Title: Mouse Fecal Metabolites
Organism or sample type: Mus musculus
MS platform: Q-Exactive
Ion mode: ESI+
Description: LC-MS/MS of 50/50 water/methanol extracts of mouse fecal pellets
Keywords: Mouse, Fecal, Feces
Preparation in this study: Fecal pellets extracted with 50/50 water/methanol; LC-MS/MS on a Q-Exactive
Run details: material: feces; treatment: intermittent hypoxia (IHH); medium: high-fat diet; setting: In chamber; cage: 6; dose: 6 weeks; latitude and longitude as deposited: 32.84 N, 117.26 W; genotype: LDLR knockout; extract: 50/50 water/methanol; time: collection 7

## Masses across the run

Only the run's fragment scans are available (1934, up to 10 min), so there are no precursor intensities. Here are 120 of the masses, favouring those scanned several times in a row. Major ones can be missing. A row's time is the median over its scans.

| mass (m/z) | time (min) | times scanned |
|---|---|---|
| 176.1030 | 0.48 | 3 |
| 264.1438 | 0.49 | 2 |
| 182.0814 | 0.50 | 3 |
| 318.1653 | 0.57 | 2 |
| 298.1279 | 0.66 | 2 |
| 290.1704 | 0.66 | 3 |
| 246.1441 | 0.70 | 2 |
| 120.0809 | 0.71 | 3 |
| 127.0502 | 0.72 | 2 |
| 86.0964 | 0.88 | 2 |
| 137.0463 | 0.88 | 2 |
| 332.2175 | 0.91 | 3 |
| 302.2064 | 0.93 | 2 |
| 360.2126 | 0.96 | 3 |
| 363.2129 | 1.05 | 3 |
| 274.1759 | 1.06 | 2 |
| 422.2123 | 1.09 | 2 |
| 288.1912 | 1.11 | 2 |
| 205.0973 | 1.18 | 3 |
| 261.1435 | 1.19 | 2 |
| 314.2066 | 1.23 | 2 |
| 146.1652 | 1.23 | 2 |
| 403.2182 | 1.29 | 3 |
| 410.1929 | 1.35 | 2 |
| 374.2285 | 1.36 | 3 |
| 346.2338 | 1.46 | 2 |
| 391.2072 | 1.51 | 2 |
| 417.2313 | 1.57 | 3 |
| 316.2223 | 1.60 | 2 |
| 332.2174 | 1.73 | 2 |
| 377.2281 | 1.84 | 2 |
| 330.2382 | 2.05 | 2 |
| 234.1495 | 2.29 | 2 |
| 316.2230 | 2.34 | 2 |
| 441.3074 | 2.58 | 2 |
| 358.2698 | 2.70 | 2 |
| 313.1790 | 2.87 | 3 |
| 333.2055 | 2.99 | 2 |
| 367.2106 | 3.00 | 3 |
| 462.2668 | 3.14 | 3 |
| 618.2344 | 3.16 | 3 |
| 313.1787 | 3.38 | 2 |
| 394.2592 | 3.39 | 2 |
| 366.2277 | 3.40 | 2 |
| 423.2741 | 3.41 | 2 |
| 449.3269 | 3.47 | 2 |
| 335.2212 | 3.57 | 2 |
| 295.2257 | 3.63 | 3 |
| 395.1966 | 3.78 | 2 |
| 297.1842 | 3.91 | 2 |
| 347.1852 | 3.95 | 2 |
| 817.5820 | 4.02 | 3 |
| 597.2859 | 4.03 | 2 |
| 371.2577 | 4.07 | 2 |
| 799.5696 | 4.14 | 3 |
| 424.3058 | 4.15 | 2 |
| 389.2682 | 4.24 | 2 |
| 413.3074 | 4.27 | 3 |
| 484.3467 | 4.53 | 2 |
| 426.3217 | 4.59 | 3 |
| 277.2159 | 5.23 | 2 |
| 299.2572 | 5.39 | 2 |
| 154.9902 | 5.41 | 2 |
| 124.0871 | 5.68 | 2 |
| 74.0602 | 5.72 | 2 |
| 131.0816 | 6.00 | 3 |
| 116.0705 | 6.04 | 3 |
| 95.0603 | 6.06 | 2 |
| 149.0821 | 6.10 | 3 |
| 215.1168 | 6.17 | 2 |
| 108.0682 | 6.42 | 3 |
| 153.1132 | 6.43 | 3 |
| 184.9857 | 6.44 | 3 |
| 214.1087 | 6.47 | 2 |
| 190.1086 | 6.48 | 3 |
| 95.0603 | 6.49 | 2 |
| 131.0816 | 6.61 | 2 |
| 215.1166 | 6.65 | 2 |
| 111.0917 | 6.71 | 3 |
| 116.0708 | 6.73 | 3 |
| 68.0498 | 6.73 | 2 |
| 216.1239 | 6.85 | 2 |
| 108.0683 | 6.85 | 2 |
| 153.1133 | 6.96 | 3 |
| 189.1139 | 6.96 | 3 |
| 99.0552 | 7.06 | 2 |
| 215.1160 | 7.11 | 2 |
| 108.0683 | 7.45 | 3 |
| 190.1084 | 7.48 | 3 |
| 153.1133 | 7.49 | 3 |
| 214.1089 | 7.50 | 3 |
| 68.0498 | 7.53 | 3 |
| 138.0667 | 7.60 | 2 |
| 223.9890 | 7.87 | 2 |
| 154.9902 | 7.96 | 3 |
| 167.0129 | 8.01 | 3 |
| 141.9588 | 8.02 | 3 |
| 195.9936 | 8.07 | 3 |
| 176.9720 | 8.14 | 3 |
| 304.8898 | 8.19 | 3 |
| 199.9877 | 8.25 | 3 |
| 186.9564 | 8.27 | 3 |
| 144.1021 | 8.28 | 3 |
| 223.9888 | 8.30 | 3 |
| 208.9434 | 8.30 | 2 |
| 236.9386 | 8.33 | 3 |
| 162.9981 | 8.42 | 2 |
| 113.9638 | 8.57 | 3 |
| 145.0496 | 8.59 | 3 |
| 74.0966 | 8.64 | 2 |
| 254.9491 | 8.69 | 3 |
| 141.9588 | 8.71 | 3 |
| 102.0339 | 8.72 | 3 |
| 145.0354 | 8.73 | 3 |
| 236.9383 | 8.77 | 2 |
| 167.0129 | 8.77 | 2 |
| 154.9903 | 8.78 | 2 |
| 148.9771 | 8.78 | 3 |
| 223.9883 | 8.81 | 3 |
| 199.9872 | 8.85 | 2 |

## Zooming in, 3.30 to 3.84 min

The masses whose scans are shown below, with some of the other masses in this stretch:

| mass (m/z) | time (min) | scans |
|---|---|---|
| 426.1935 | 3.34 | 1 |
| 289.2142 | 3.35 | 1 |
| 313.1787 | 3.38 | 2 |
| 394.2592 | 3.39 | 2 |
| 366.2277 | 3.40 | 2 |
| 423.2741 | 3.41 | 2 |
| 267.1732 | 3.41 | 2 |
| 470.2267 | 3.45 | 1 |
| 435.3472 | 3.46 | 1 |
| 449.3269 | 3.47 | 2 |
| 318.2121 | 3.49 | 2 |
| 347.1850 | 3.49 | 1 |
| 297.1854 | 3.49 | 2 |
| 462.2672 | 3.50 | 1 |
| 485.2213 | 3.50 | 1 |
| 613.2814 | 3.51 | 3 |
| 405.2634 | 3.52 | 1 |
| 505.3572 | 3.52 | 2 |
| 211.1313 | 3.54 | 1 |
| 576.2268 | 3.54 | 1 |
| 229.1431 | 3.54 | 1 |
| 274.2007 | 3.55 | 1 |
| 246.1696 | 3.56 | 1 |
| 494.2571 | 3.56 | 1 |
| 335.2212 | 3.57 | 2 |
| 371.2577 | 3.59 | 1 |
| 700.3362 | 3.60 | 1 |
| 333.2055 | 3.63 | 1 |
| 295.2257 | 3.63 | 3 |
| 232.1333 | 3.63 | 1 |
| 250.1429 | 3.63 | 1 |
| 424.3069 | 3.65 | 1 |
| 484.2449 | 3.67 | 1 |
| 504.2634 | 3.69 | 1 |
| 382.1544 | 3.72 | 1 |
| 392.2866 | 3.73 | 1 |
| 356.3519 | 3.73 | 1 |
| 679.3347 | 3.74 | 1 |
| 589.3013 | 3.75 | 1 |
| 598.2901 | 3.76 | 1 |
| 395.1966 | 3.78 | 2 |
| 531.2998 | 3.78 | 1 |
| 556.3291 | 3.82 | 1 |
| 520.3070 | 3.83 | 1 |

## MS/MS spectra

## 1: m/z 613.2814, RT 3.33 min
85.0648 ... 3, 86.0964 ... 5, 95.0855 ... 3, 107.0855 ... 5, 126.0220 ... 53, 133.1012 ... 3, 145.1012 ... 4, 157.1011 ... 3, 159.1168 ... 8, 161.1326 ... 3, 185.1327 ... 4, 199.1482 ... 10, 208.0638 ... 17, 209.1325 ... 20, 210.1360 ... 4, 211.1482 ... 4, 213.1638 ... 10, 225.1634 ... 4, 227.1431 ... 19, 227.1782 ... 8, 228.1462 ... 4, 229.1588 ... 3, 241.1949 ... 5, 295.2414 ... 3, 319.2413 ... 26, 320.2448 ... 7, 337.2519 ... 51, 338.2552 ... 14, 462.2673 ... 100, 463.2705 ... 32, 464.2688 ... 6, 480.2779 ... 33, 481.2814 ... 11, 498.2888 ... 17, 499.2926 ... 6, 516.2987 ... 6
Tentatively 3-Sulfocholyltaurine, CC(CCC(=O)NCCS(=O)(=O)O)C1CCC2C3C(O)CC4CC(OS(=O)(=O)O)CCC4(C)C3CC(O)C12C or a related isomer (C26H45NO10S2, [M+NH4]+). (p = 0.52).
Peaks:
  m/z 86.0964 C5H12N+
  m/z 107.0855 C8H11+
  m/z 126.0220 C2H8NO3S+
  m/z 159.1168 C12H15+
  m/z 185.1327 C14H17+
  m/z 199.1482 C15H19+
  m/z 208.0638 C7H14NO4S+
  m/z 211.1482 C16H19+
  m/z 213.1638 C16H21+
  m/z 225.1634 C17H21+
  m/z 227.1431 C16H19O+
  m/z 227.1782 C17H23+
  m/z 241.1949 C18H25+
  m/z 464.2688 C22H42NO7S+
  m/z 498.2888 C23H48NO6S2+
  m/z 516.2987 C26H46NO7S+ loss of H3NO3S
Candidates for C26H45NO10S2 [M+NH4]+, with the chance of each:
  3-Sulfocholyltaurine, CC(CCC(=O)NCCS(=O)(=O)O)C1CCC2C3C(O)CC4CC(OS(=O)(=O)O)CCC4(C)C3CC(O)C12C: 28%
  CC(CCC(=O)NCCS(=O)(=O)O)C1CCC2C3C(OS(=O)(=O)O)CC4CC(O)CCC4(C)C3CC(O)C12C: 14%
  CC(CCC(=O)NCCS(=O)(=O)O)C1CCC2C3C(O)CC4CC(O)CCC4(C)C3CC(OS(=O)(=O)O)C12C (in silico): 3%
  none of these: 55%

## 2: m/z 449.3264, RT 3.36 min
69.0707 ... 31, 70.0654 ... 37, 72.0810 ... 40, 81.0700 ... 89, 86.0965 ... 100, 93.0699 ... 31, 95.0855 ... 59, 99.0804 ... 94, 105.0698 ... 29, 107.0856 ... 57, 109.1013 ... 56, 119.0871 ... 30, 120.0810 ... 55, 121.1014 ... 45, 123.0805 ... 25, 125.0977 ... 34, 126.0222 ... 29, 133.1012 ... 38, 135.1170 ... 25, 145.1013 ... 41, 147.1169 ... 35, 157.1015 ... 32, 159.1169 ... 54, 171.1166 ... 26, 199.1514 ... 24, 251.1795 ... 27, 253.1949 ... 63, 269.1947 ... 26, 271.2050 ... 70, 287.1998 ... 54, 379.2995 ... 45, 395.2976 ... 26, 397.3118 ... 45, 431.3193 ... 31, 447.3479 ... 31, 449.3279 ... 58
Neutral losses: 3 H2O to 395.2976. Low-mass fragments fit 159.1169 C12H15+, 157.1015 C12H13+, 147.1169 C11H15+, 145.1013 C11H13+, 135.1170 C10H15+, 133.1012 C10H13+, 121.1014 C9H13+, 120.0810 C8H10N+, 109.1013 C8H13+, 107.0856 C8H11+, 105.0698 C8H9+, 95.0855 C7H11+, 93.0699 C7H9+, 86.0965 C5H12N+, 81.0700 C6H9+, 72.0810 C4H10N+, 70.0654 C4H8N+, 69.0707 C5H9+. Commonly read as 120.0810 (phenylalanine immonium), 86.0965 (leucine or isoleucine immonium), 70.0654 (proline immonium), though other structures fit. Tentative formulas, best first: C28H41N4O+, score 0.17. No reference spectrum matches.

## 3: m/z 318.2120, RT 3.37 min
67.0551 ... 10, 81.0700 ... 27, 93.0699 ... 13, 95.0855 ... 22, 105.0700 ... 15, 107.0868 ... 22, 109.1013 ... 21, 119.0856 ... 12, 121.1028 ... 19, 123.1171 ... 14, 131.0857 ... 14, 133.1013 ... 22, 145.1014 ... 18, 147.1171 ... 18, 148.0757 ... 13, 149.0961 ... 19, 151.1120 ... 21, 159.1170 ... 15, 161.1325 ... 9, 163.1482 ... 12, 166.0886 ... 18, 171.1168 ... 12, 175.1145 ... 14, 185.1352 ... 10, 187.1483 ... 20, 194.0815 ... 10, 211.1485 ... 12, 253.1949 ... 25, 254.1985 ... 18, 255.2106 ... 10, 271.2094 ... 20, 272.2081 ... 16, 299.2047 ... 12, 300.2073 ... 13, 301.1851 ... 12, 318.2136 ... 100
Tentative composition C20H29O3+. What was isolated is the M+1 isotope of that ion. (p = 0.70)

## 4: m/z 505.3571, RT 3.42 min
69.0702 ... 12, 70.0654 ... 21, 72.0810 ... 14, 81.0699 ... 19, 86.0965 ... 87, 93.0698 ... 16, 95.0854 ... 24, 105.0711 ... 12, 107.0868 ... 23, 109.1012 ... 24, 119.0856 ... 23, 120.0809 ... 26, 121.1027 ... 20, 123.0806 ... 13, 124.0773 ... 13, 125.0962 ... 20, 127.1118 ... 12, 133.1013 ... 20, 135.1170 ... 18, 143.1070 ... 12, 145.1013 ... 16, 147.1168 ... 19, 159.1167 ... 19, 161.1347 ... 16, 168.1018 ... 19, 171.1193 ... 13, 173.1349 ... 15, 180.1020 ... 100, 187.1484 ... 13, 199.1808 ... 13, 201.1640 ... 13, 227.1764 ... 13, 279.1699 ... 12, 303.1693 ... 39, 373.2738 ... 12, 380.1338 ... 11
Low-mass fragments fit 159.1167 C12H15+, 147.1168 C11H15+, 145.1013 C11H13+, 135.1170 C10H15+, 133.1013 C10H13+, 120.0809 C8H10N+, 119.0856 C9H11+, 109.1012 C8H13+, 107.0868 C8H11+, 105.0711 C8H9+, 95.0854 C7H11+, 93.0698 C7H9+, 86.0965 C5H12N+, 81.0699 C6H9+, 72.0810 C4H10N+, 70.0654 C4H8N+, 69.0702 C5H9+. Commonly read as 120.0809 (phenylalanine immonium), 86.0965 (leucine or isoleucine immonium), 70.0654 (proline immonium), though other structures fit. No formula scored well. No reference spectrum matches.

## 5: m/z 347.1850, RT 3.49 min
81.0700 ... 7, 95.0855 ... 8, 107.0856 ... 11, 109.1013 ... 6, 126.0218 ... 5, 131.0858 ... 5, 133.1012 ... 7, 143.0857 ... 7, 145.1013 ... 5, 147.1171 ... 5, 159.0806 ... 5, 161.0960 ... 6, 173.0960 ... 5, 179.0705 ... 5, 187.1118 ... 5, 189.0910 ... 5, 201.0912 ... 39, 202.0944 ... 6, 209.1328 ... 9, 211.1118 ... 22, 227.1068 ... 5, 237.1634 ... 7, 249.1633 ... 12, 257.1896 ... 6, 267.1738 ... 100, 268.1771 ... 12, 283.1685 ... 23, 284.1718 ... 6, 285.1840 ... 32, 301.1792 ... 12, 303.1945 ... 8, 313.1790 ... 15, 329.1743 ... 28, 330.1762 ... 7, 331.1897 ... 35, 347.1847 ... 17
Composition C20H27O5+; not identified further. (p = 1.00).
Peaks:
  m/z 81.0700 C6H9+
  m/z 95.0855 C7H11+
  m/z 107.0856 C8H11+
  m/z 109.1013 C8H13+
  m/z 131.0858 C10H11+
  m/z 133.1012 C10H13+
  m/z 143.0857 C11H11+
  m/z 145.1013 C11H13+
  m/z 147.1171 C11H15+
  m/z 159.0806 C11H11O+
  m/z 161.0960 C11H13O+
  m/z 173.0960 C12H13O+
  m/z 179.0705 C10H11O3+
  m/z 187.1118 C13H15O+
  m/z 189.0910 C12H13O2+
  m/z 201.0912 C13H13O2+
  m/z 209.1328 C16H17+
  m/z 211.1118 C15H15O+
  m/z 227.1068 C15H15O2+
  m/z 237.1634 C18H21+
  m/z 249.1633 C19H21+
  m/z 257.1896 C18H25O+ loss of C2H2O4
  m/z 267.1738 C19H23O+ loss of CH4O4
  m/z 283.1685 C19H23O2+ loss of CH2O2 + H2O
  m/z 285.1840 C19H25O2+ loss of CH2O3
  m/z 301.1792 C19H25O3+ loss of CH2O2
  m/z 303.1945 C19H27O3+ loss of CO2
  m/z 329.1743 C20H25O4+ loss of H2O
  m/z 347.1847 C20H27O5+ precursor

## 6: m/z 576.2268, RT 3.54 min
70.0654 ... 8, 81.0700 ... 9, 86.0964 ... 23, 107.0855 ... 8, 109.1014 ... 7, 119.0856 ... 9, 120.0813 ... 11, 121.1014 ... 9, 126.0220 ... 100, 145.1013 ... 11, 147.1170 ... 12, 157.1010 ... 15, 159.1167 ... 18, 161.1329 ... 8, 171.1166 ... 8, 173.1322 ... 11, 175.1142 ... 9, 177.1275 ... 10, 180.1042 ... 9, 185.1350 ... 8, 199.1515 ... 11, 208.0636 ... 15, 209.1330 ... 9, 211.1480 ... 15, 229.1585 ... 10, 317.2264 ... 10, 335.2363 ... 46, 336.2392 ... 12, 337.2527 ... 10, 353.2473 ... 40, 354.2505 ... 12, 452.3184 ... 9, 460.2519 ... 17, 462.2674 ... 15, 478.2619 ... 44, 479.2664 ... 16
Composition C26H42NO9S2+; not identified further. (p = 0.99). Class: Steroids and steroid derivatives.
Peaks:
  m/z 70.0654 C4H8N+
  m/z 81.0700 C6H9+
  m/z 86.0964 C5H12N+
  m/z 107.0855 C8H11+
  m/z 109.1014 C8H13+
  m/z 119.0856 C9H11+
  m/z 120.0813 C8H10N+
  m/z 121.1014 C9H13+
  m/z 126.0220 C2H8NO3S+
  m/z 145.1013 C11H13+
  m/z 147.1170 C11H15+
  m/z 157.1010 C12H13+
  m/z 159.1167 C12H15+
  m/z 161.1329 C12H17+
  m/z 171.1166 C13H15+
  m/z 173.1322 C13H17+
  m/z 175.1142 C9H19OS+
  m/z 177.1275 C12H17O+
  m/z 180.1042 C7H18NO2S+
  m/z 185.1350 C11H21S+
  m/z 199.1515 C12H23S+
  m/z 208.0636 C7H14NO4S+
  m/z 209.1330 C16H17+
  m/z 211.1480 C16H19+
  m/z 229.1585 C16H21O+
  m/z 317.2264 C24H29+
  m/z 335.2363 C24H31O+
  m/z 337.2527 C24H33O+
  m/z 353.2473 C24H33O2+
  m/z 462.2674 C22H40NO9+
  m/z 478.2619 C26H40NO5S+ loss of H2O4S

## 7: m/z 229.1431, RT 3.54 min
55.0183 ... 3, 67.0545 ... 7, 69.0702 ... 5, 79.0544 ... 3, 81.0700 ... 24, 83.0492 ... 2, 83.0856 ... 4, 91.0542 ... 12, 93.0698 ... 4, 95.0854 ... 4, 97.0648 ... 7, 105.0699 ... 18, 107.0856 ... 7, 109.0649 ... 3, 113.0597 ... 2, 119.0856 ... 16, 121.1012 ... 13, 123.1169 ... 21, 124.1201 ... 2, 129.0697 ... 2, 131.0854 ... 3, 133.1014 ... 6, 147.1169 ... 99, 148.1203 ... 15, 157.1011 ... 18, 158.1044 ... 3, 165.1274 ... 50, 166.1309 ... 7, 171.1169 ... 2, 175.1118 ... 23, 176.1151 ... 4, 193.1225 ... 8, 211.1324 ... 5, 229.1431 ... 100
Composition C12H21O4+; not identified further. (p = 1.00).
Peaks:
  m/z 67.0545 C5H7+
  m/z 69.0702 C5H9+
  m/z 81.0700 C6H9+
  m/z 83.0856 C6H11+
  m/z 91.0542 C7H7+
  m/z 93.0698 C7H9+
  m/z 97.0648 C6H9O+
  m/z 105.0699 C8H9+
  m/z 107.0856 C8H11+
  m/z 119.0856 C9H11+
  m/z 121.1012 C9H13+
  m/z 123.1169 C9H15+
  m/z 133.1014 C10H13+
  m/z 147.1169 C11H15+
  m/z 157.1011 C12H13+
  m/z 165.1274 C11H17O+ loss of CH2O2 + H2O
  m/z 175.1118 C12H15O+ loss of 3 H2O
  m/z 193.1225 C12H17O2+ loss of 2 H2O
  m/z 211.1324 C12H19O3+ loss of H2O
  m/z 229.1431 C12H21O4+ precursor

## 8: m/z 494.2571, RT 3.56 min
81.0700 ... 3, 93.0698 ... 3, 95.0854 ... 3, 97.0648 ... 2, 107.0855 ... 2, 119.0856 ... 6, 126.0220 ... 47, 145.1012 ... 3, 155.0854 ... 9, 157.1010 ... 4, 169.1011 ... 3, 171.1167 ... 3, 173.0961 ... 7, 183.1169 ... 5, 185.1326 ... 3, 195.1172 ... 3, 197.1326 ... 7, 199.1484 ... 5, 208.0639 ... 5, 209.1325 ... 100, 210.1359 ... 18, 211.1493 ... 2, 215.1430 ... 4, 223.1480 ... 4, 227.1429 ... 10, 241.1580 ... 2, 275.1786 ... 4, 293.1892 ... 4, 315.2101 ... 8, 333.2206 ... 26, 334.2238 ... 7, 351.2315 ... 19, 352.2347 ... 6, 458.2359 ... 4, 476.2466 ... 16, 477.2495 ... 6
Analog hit: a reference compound | CC(CCC(=O)NCCS(=O)(=O)O)C1CCC2C3C=CC4CC(=O)CCC4(C)C3CC(O)C12C | [M+H]+ | delta -2.0157 | -H2. Formula C26H39NO6S, [M+H]+. Reads as two fewer hydrogens (one more ring or double bond). Treat the relationship as a lead only.
Peaks:
  m/z 81.0700 C6H9+
  m/z 93.0698 C7H9+
  m/z 95.0854 C7H11+
  m/z 107.0855 C8H11+
  m/z 119.0856 C9H11+
  m/z 126.0220 C2H8NO3S+
  m/z 145.1012 C11H13+
  m/z 155.0854 C12H11+
  m/z 157.1010 C12H13+
  m/z 169.1011 C13H13+
  m/z 171.1167 C13H15+
  m/z 173.0961 C12H13O+
  m/z 183.1169 C14H15+
  m/z 185.1326 C14H17+
  m/z 195.1172 C15H15+
  m/z 197.1326 C15H17+
  m/z 199.1484 C15H19+
  m/z 208.0639 C7H14NO4S+
  m/z 209.1325 C16H17+
  m/z 211.1493 C16H19+
  m/z 215.1430 C15H19O+
  m/z 223.1480 C17H19+
  m/z 227.1429 C16H19O+
  m/z 241.1580 C17H21O+
  m/z 315.2101 C24H27+
  m/z 333.2206 C24H29O+
  m/z 351.2315 C24H31O2+
  m/z 458.2359 C26H36NO4S+ loss of 2 H2O
  m/z 476.2466 C26H38NO5S+ loss of H2O

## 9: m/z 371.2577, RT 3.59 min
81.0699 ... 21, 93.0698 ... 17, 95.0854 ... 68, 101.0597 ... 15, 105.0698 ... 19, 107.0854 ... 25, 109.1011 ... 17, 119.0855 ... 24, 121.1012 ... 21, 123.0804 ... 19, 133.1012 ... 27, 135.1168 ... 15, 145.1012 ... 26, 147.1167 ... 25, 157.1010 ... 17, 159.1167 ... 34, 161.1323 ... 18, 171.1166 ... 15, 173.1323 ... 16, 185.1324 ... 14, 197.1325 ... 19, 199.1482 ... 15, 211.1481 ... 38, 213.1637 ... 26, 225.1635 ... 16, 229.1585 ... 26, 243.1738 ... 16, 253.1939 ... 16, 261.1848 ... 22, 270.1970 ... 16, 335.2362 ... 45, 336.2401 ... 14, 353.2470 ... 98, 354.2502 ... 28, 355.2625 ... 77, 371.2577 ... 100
Composition C24H35O3+; not identified further. (p = 1.00). Class: Steroids and steroid derivatives. Possibly formed in the source.
Peaks:
  m/z 81.0699 C6H9+
  m/z 93.0698 C7H9+
  m/z 95.0854 C7H11+
  m/z 101.0597 C5H9O2+
  m/z 105.0698 C8H9+
  m/z 107.0854 C8H11+
  m/z 109.1011 C8H13+
  m/z 119.0855 C9H11+
  m/z 121.1012 C9H13+
  m/z 123.0804 C8H11O+
  m/z 133.1012 C10H13+
  m/z 135.1168 C10H15+
  m/z 145.1012 C11H13+
  m/z 147.1167 C11H15+
  m/z 157.1010 C12H13+
  m/z 159.1167 C12H15+
  m/z 161.1323 C12H17+
  m/z 171.1166 C13H15+
  m/z 173.1323 C13H17+
  m/z 185.1324 C14H17+
  m/z 197.1325 C15H17+
  m/z 199.1482 C15H19+
  m/z 211.1481 C16H19+
  m/z 213.1637 C16H21+
  m/z 225.1635 C17H21+
  m/z 229.1585 C16H21O+
  m/z 243.1738 C17H23O+
  m/z 253.1939 C19H25+
  m/z 261.1848 C17H25O2+
  m/z 335.2362 C24H31O+ loss of 2 H2O
  m/z 353.2470 C24H33O2+ loss of H2O
  m/z 371.2577 C24H35O3+ precursor

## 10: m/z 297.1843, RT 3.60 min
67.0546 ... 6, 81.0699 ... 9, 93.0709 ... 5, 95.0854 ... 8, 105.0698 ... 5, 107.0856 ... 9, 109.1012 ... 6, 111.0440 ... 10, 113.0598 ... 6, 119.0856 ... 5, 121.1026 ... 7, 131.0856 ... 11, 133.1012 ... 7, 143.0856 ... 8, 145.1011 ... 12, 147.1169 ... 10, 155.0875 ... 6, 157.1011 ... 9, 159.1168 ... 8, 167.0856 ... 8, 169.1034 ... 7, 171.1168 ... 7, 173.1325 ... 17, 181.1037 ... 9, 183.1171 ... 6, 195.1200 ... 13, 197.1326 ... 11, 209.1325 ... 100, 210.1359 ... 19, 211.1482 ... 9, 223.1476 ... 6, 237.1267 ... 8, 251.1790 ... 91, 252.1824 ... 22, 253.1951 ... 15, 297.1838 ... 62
Likely formula C20H24O2 ([M+H]+, ion C20H25O2+). (p = 0.92).
Peaks:
  m/z 67.0546 C5H7+
  m/z 81.0699 C6H9+
  m/z 93.0709 C7H9+
  m/z 95.0854 C7H11+
  m/z 105.0698 C8H9+
  m/z 107.0856 C8H11+
  m/z 109.1012 C8H13+
  m/z 111.0440 C6H7O2+
  m/z 113.0598 C6H9O2+
  m/z 119.0856 C9H11+
  m/z 131.0856 C10H11+
  m/z 133.1012 C10H13+
  m/z 143.0856 C11H11+
  m/z 145.1011 C11H13+
  m/z 147.1169 C11H15+
  m/z 157.1011 C12H13+
  m/z 159.1168 C12H15+
  m/z 167.0856 C13H11+
  m/z 171.1168 C13H15+
  m/z 173.1325 C13H17+
  m/z 183.1171 C14H15+
  m/z 197.1326 C15H17+
  m/z 209.1325 C16H17+ loss of C4H8O2
  m/z 211.1482 C16H19+ loss of C4H6O2
  m/z 223.1476 C17H19+ loss of C3H6O2
  m/z 237.1267 C17H17O+ loss of C3H8O
  m/z 251.1790 C19H23+ loss of CH2O2
  m/z 253.1951 C19H25+ loss of CO2
  m/z 297.1838 C20H25O2+ precursor
Candidates for C20H24O2 [M+H]+, with the chance of each:
  CC(C)c1ccc2c(c1)CCC1C3=C(CCC21C)C(=O)OC3: 44%
  none of these: 56%

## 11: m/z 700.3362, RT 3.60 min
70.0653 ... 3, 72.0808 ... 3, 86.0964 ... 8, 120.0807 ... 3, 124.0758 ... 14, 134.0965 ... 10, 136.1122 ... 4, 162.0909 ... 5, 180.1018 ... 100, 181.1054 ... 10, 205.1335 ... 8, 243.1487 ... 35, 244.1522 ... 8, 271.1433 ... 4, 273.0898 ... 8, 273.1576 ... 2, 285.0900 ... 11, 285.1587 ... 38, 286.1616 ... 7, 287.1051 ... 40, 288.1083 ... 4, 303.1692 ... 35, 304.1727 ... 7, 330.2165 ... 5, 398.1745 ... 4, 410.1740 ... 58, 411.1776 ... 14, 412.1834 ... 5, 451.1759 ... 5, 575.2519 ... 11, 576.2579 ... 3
Likely formula C35H49N5O8S ([M+H]+, ion C35H50N5O8S+). (p = 0.93). Class: Tetrapyrroles and derivatives.
Peaks:
  m/z 86.0964 C5H12N+
  m/z 124.0758 C7H10NO+
  m/z 134.0965 C9H12N+
  m/z 136.1122 C9H14N+
  m/z 162.0909 C10H12NO+
  m/z 180.1018 C10H14NO2+
  m/z 205.1335 C12H17N2O+
  m/z 243.1487 C15H19N2O+
  m/z 330.2165 C19H28N3O2+
  m/z 575.2519 C28H39N4O7S+
Candidates for C35H49N5O8S [M+H]+, with the chance of each:
  CCC1=C(C)C(Cc2[nH]c(Cc3[nH]c(CC4NC(=O)C(C)=C4CC)c(C)c3CCC(=O)O)c(CCC(=O)NCCS(=O)(=O)O)c2C)NC1=O (in silico): 6%
  CCC1=C(C)C(Cc2[nH]c(Cc3[nH]c(CC4NC(=O)C(C)=C4CC)c(C)c3CCC(=O)NCCS(=O)(=O)O)c(CCC(=O)O)c2C)NC1=O (in silico): 5%
  none of these: 89%

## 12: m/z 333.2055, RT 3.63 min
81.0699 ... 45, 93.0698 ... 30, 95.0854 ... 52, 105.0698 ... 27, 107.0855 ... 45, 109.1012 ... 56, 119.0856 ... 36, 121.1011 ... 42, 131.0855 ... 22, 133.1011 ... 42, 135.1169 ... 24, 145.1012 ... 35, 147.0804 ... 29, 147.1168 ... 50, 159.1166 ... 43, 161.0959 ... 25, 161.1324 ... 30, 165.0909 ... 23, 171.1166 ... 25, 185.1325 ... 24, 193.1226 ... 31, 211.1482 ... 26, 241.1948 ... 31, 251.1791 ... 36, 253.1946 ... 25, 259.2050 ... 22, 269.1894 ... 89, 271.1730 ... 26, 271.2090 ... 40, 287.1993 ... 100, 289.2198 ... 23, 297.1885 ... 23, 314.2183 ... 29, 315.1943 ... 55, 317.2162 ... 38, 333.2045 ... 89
Composition C20H29O4+; not identified further. (p = 1.00).
Peaks:
  m/z 81.0699 C6H9+
  m/z 93.0698 C7H9+
  m/z 95.0854 C7H11+
  m/z 105.0698 C8H9+
  m/z 107.0855 C8H11+
  m/z 109.1012 C8H13+
  m/z 119.0856 C9H11+
  m/z 121.1011 C9H13+
  m/z 131.0855 C10H11+
  m/z 133.1011 C10H13+
  m/z 135.1169 C10H15+
  m/z 145.1012 C11H13+
  m/z 147.0804 C10H11O+
  m/z 147.1168 C11H15+
  m/z 159.1166 C12H15+
  m/z 161.0959 C11H13O+
  m/z 161.1324 C12H17+
  m/z 165.0909 C10H13O2+
  m/z 171.1166 C13H15+
  m/z 185.1325 C14H17+
  m/z 193.1226 C12H17O2+
  m/z 211.1482 C16H19+
  m/z 241.1948 C18H25+ loss of C2H4O4
  m/z 251.1791 C19H23+
  m/z 253.1946 C19H25+ loss of CH4O4
  m/z 259.2050 C18H27O+ loss of C2H2O3
  m/z 269.1894 C19H25O+ loss of CH2O2 + H2O
  m/z 287.1993 C19H27O2+ loss of CH2O2
  m/z 315.1943 C20H27O3+ loss of H2O
  m/z 333.2045 C20H29O4+ precursor

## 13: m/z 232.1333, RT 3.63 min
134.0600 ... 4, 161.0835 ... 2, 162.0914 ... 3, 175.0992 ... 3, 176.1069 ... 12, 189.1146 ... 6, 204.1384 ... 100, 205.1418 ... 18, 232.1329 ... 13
Composition C14H18NO2+; not identified further. (p = 1.00).
Peaks:
  m/z 176.1069 C11H14NO+ loss of C3H4O
  m/z 204.1384 C13H18NO+ loss of CO
  m/z 232.1329 C14H18NO2+ precursor

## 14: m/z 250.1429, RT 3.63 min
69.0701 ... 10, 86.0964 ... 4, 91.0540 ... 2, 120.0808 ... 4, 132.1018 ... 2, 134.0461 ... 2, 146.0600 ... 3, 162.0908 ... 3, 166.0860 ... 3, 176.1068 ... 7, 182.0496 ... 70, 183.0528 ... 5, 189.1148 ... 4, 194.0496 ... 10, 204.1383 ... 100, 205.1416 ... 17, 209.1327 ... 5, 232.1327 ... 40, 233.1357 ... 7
Composition C14H20NO3+; not identified further. (p = 1.00).
Peaks:
  m/z 69.0701 C5H9+
  m/z 176.1068 C11H14NO+ loss of C3H6O2
  m/z 204.1383 C13H18NO+ loss of CH2O2
  m/z 232.1327 C14H18NO2+ loss of H2O

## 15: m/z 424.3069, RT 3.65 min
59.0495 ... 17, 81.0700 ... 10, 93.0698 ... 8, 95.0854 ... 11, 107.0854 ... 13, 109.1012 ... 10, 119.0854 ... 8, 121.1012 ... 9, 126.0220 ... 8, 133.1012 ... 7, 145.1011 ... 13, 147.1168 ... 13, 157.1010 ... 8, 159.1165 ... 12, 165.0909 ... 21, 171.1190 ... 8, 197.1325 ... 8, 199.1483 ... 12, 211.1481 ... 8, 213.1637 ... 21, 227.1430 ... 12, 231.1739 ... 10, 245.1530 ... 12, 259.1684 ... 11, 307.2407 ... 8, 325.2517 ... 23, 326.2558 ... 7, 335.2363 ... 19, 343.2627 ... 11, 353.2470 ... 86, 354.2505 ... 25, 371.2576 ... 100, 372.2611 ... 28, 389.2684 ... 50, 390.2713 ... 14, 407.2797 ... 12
Likely 3-alpha-7-beta-12-keto, CC(CCC(=O)O)C1CCC2C3C(O)CC4CC(O)CCC4(C)C3CC(=O)C12C or a close isomer (C24H38O5, [M+NH4]+). (p = 0.85).
Peaks:
  m/z 59.0495 C3H7O+
  m/z 81.0700 C6H9+
  m/z 93.0698 C7H9+
  m/z 95.0854 C7H11+
  m/z 107.0854 C8H11+
  m/z 109.1012 C8H13+
  m/z 119.0854 C9H11+
  m/z 121.1012 C9H13+
  m/z 133.1012 C10H13+
  m/z 145.1011 C11H13+
  m/z 147.1168 C11H15+
  m/z 157.1010 C12H13+
  m/z 159.1165 C12H15+
  m/z 165.0909 C10H13O2+
  m/z 197.1325 C15H17+
  m/z 199.1483 C15H19+
  m/z 211.1481 C16H19+
  m/z 213.1637 C16H21+
  m/z 227.1430 C16H19O+
  m/z 231.1739 C16H23O+
  m/z 307.2407 C23H31+
  m/z 325.2517 C23H33O+
  m/z 335.2363 C24H31O+
  m/z 343.2627 C23H35O2+
  m/z 353.2470 C24H33O2+
  m/z 371.2576 C24H35O3+ loss of 2 H2O + NH3
  m/z 389.2684 C24H37O4+ loss of H2O + NH3
  m/z 407.2797 C24H39O5+ loss of NH3
Candidates for C24H38O5 [M+NH4]+, with the chance of each:
  3-alpha-7-beta-12-keto, CC(CCC(=O)O)C1CCC2C3C(O)CC4CC(O)CCC4(C)C3CC(=O)C12C: 47%
  CC(CCC(=O)O)C1CCC2C3C(=O)C(O)C4CC(O)CCC4(C)C3CCC12C: 5%
  3alpha,12beta-Dihydroxy-11-oxo-5beta-cholan-24-oic Acid, CC(CCC(=O)O)C1CCC2C3CCC4CC(O)CCC4(C)C3C(=O)C(O)C12C: 4%
  CC(CCC(=O)O)C1CCC2C3OC(=O)CC4CC(O)CCC4(C)C3CCC12C: 3%
  CC(CCC(=O)O)C1CC(=O)C2C3CCC4CC(O)CCC4(C)C3CC(O)C12C: 3%
  none of these: 38%

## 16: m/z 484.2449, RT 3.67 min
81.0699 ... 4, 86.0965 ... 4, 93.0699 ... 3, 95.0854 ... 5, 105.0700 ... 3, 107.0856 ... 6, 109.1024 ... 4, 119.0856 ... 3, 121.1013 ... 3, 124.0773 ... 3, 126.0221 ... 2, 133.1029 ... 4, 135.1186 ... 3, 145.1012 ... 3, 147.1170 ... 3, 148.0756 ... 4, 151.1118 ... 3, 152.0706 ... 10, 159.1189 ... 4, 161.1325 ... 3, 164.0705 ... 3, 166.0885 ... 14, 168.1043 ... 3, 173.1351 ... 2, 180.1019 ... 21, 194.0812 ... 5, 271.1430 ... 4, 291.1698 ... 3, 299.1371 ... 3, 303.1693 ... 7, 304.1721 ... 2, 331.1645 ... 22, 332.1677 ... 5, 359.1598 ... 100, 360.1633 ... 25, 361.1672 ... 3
Likely formula C26H33N3O6 ([M+H]+, ion C26H34N3O6+). (p = 0.91).
Peaks:
  m/z 81.0699 C6H9+
  m/z 86.0965 C5H12N+
  m/z 95.0854 C7H11+
  m/z 107.0856 C8H11+
  m/z 148.0756 C9H10NO+
  m/z 152.0706 C8H10NO2+
  m/z 180.1019 C10H14NO2+
  m/z 194.0812 C10H12NO3+
  m/z 271.1430 C16H19N2O2+
  m/z 303.1693 C17H23N2O3+
  m/z 331.1645 C18H23N2O4+
  m/z 359.1598 C19H23N2O5+

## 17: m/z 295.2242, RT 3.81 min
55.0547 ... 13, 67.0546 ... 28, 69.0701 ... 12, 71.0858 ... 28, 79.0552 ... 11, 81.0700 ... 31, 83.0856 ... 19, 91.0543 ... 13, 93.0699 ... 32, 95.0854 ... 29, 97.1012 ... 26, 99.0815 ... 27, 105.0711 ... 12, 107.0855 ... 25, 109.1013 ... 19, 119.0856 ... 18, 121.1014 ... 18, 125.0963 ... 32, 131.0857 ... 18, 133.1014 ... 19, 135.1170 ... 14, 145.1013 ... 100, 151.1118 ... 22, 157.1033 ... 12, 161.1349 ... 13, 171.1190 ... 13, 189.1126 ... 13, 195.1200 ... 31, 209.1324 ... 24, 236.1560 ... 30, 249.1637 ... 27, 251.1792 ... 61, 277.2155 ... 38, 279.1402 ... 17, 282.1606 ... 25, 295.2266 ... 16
Composition C18H31O3+; not identified further. (p = 1.00).
Peaks:
  m/z 55.0547 C4H7+
  m/z 67.0546 C5H7+
  m/z 69.0701 C5H9+
  m/z 71.0858 C5H11+
  m/z 79.0552 C6H7+
  m/z 81.0700 C6H9+
  m/z 83.0856 C6H11+
  m/z 91.0543 C7H7+
  m/z 93.0699 C7H9+
  m/z 95.0854 C7H11+
  m/z 97.1012 C7H13+
  m/z 99.0815 C6H11O+
  m/z 105.0711 C8H9+
  m/z 107.0855 C8H11+
  m/z 109.1013 C8H13+
  m/z 119.0856 C9H11+
  m/z 121.1014 C9H13+
  m/z 125.0963 C8H13O+
  m/z 131.0857 C10H11+
  m/z 133.1014 C10H13+
  m/z 135.1170 C10H15+
  m/z 145.1013 C11H13+
  m/z 151.1118 C10H15O+
  m/z 277.2155 C18H29O2+ loss of H2O
  m/z 295.2266 C18H31O3+ precursor

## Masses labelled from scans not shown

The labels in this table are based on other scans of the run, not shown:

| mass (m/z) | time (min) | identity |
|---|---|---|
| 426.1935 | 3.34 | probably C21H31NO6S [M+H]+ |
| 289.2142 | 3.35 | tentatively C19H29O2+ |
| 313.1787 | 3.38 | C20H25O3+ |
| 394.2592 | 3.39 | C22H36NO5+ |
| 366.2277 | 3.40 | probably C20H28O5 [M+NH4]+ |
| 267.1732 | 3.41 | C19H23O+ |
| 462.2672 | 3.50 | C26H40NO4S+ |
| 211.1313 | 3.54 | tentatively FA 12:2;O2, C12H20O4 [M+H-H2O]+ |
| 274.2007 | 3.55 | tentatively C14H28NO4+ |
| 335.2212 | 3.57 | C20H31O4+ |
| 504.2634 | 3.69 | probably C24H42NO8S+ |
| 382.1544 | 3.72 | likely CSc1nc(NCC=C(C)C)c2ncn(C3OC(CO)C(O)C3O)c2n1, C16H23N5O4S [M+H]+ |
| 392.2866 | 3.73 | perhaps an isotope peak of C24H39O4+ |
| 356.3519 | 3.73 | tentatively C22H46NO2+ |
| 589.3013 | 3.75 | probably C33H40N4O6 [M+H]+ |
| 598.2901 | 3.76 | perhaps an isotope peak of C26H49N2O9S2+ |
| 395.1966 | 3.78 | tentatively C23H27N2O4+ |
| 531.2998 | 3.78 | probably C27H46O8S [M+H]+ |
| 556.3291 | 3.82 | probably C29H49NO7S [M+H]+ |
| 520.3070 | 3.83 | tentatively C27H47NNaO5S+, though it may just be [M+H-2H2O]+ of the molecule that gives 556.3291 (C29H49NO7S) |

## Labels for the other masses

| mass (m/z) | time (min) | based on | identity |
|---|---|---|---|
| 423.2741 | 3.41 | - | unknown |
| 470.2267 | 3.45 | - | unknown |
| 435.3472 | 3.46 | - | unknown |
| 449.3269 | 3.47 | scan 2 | unknown |
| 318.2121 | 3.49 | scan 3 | perhaps an isotope peak of C20H29O3+ |
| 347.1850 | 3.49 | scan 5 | C20H27O5+ |
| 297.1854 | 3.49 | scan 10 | probably C20H24O2 [M+H]+ |
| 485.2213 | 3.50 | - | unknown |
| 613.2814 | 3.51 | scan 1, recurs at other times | tentatively 3-Sulfocholyltaurine or an isomer, C26H45NO10S2 [M+NH4]+ (perhaps background, or a peak's tail) |
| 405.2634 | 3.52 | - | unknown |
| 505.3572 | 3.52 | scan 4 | unknown |
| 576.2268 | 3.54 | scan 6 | C26H42NO9S2+ |
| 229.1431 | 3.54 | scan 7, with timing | probably [M+H]+ of the molecule that gives 211.1313 (tentatively FA 12:2;O2) |
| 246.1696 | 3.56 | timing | probably [M+NH4]+ of the molecule that gives 211.1313 (tentatively FA 12:2;O2) |
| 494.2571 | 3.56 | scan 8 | probably C26H39NO6S [M+H]+ |
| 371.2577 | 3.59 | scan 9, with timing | probably [M+H-2H2O]+ of the molecule that gives 424.3069 (likely 3-alpha-7-beta-12-keto or an isomer) |
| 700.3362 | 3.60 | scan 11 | probably C35H49N5O8S [M+H]+ |
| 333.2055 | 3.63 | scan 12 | C20H29O4+ |
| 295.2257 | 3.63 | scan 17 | C18H31O3+ |
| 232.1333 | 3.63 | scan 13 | C14H18NO2+ |
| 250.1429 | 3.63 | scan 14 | C14H20NO3+ |
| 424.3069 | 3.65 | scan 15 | likely 3-alpha-7-beta-12-keto or an isomer, C24H38O5 [M+NH4]+ |
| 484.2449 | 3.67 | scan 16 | probably C26H33N3O6 [M+H]+ |
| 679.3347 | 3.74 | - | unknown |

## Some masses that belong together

- At 3.54 min, 3 masses probably come from one molecule, tentatively FA 12:2;O2 (C12H20O4): 211.1313 [M+H-H2O]+, 229.1431 [M+H]+ and 246.1696 [M+NH4]+.
- At 3.65 min, 2 masses probably come from one molecule, likely 3-alpha-7-beta-12-keto or an isomer (C24H38O5): 424.3069 [M+NH4]+ and 371.2577 [M+H-2H2O]+.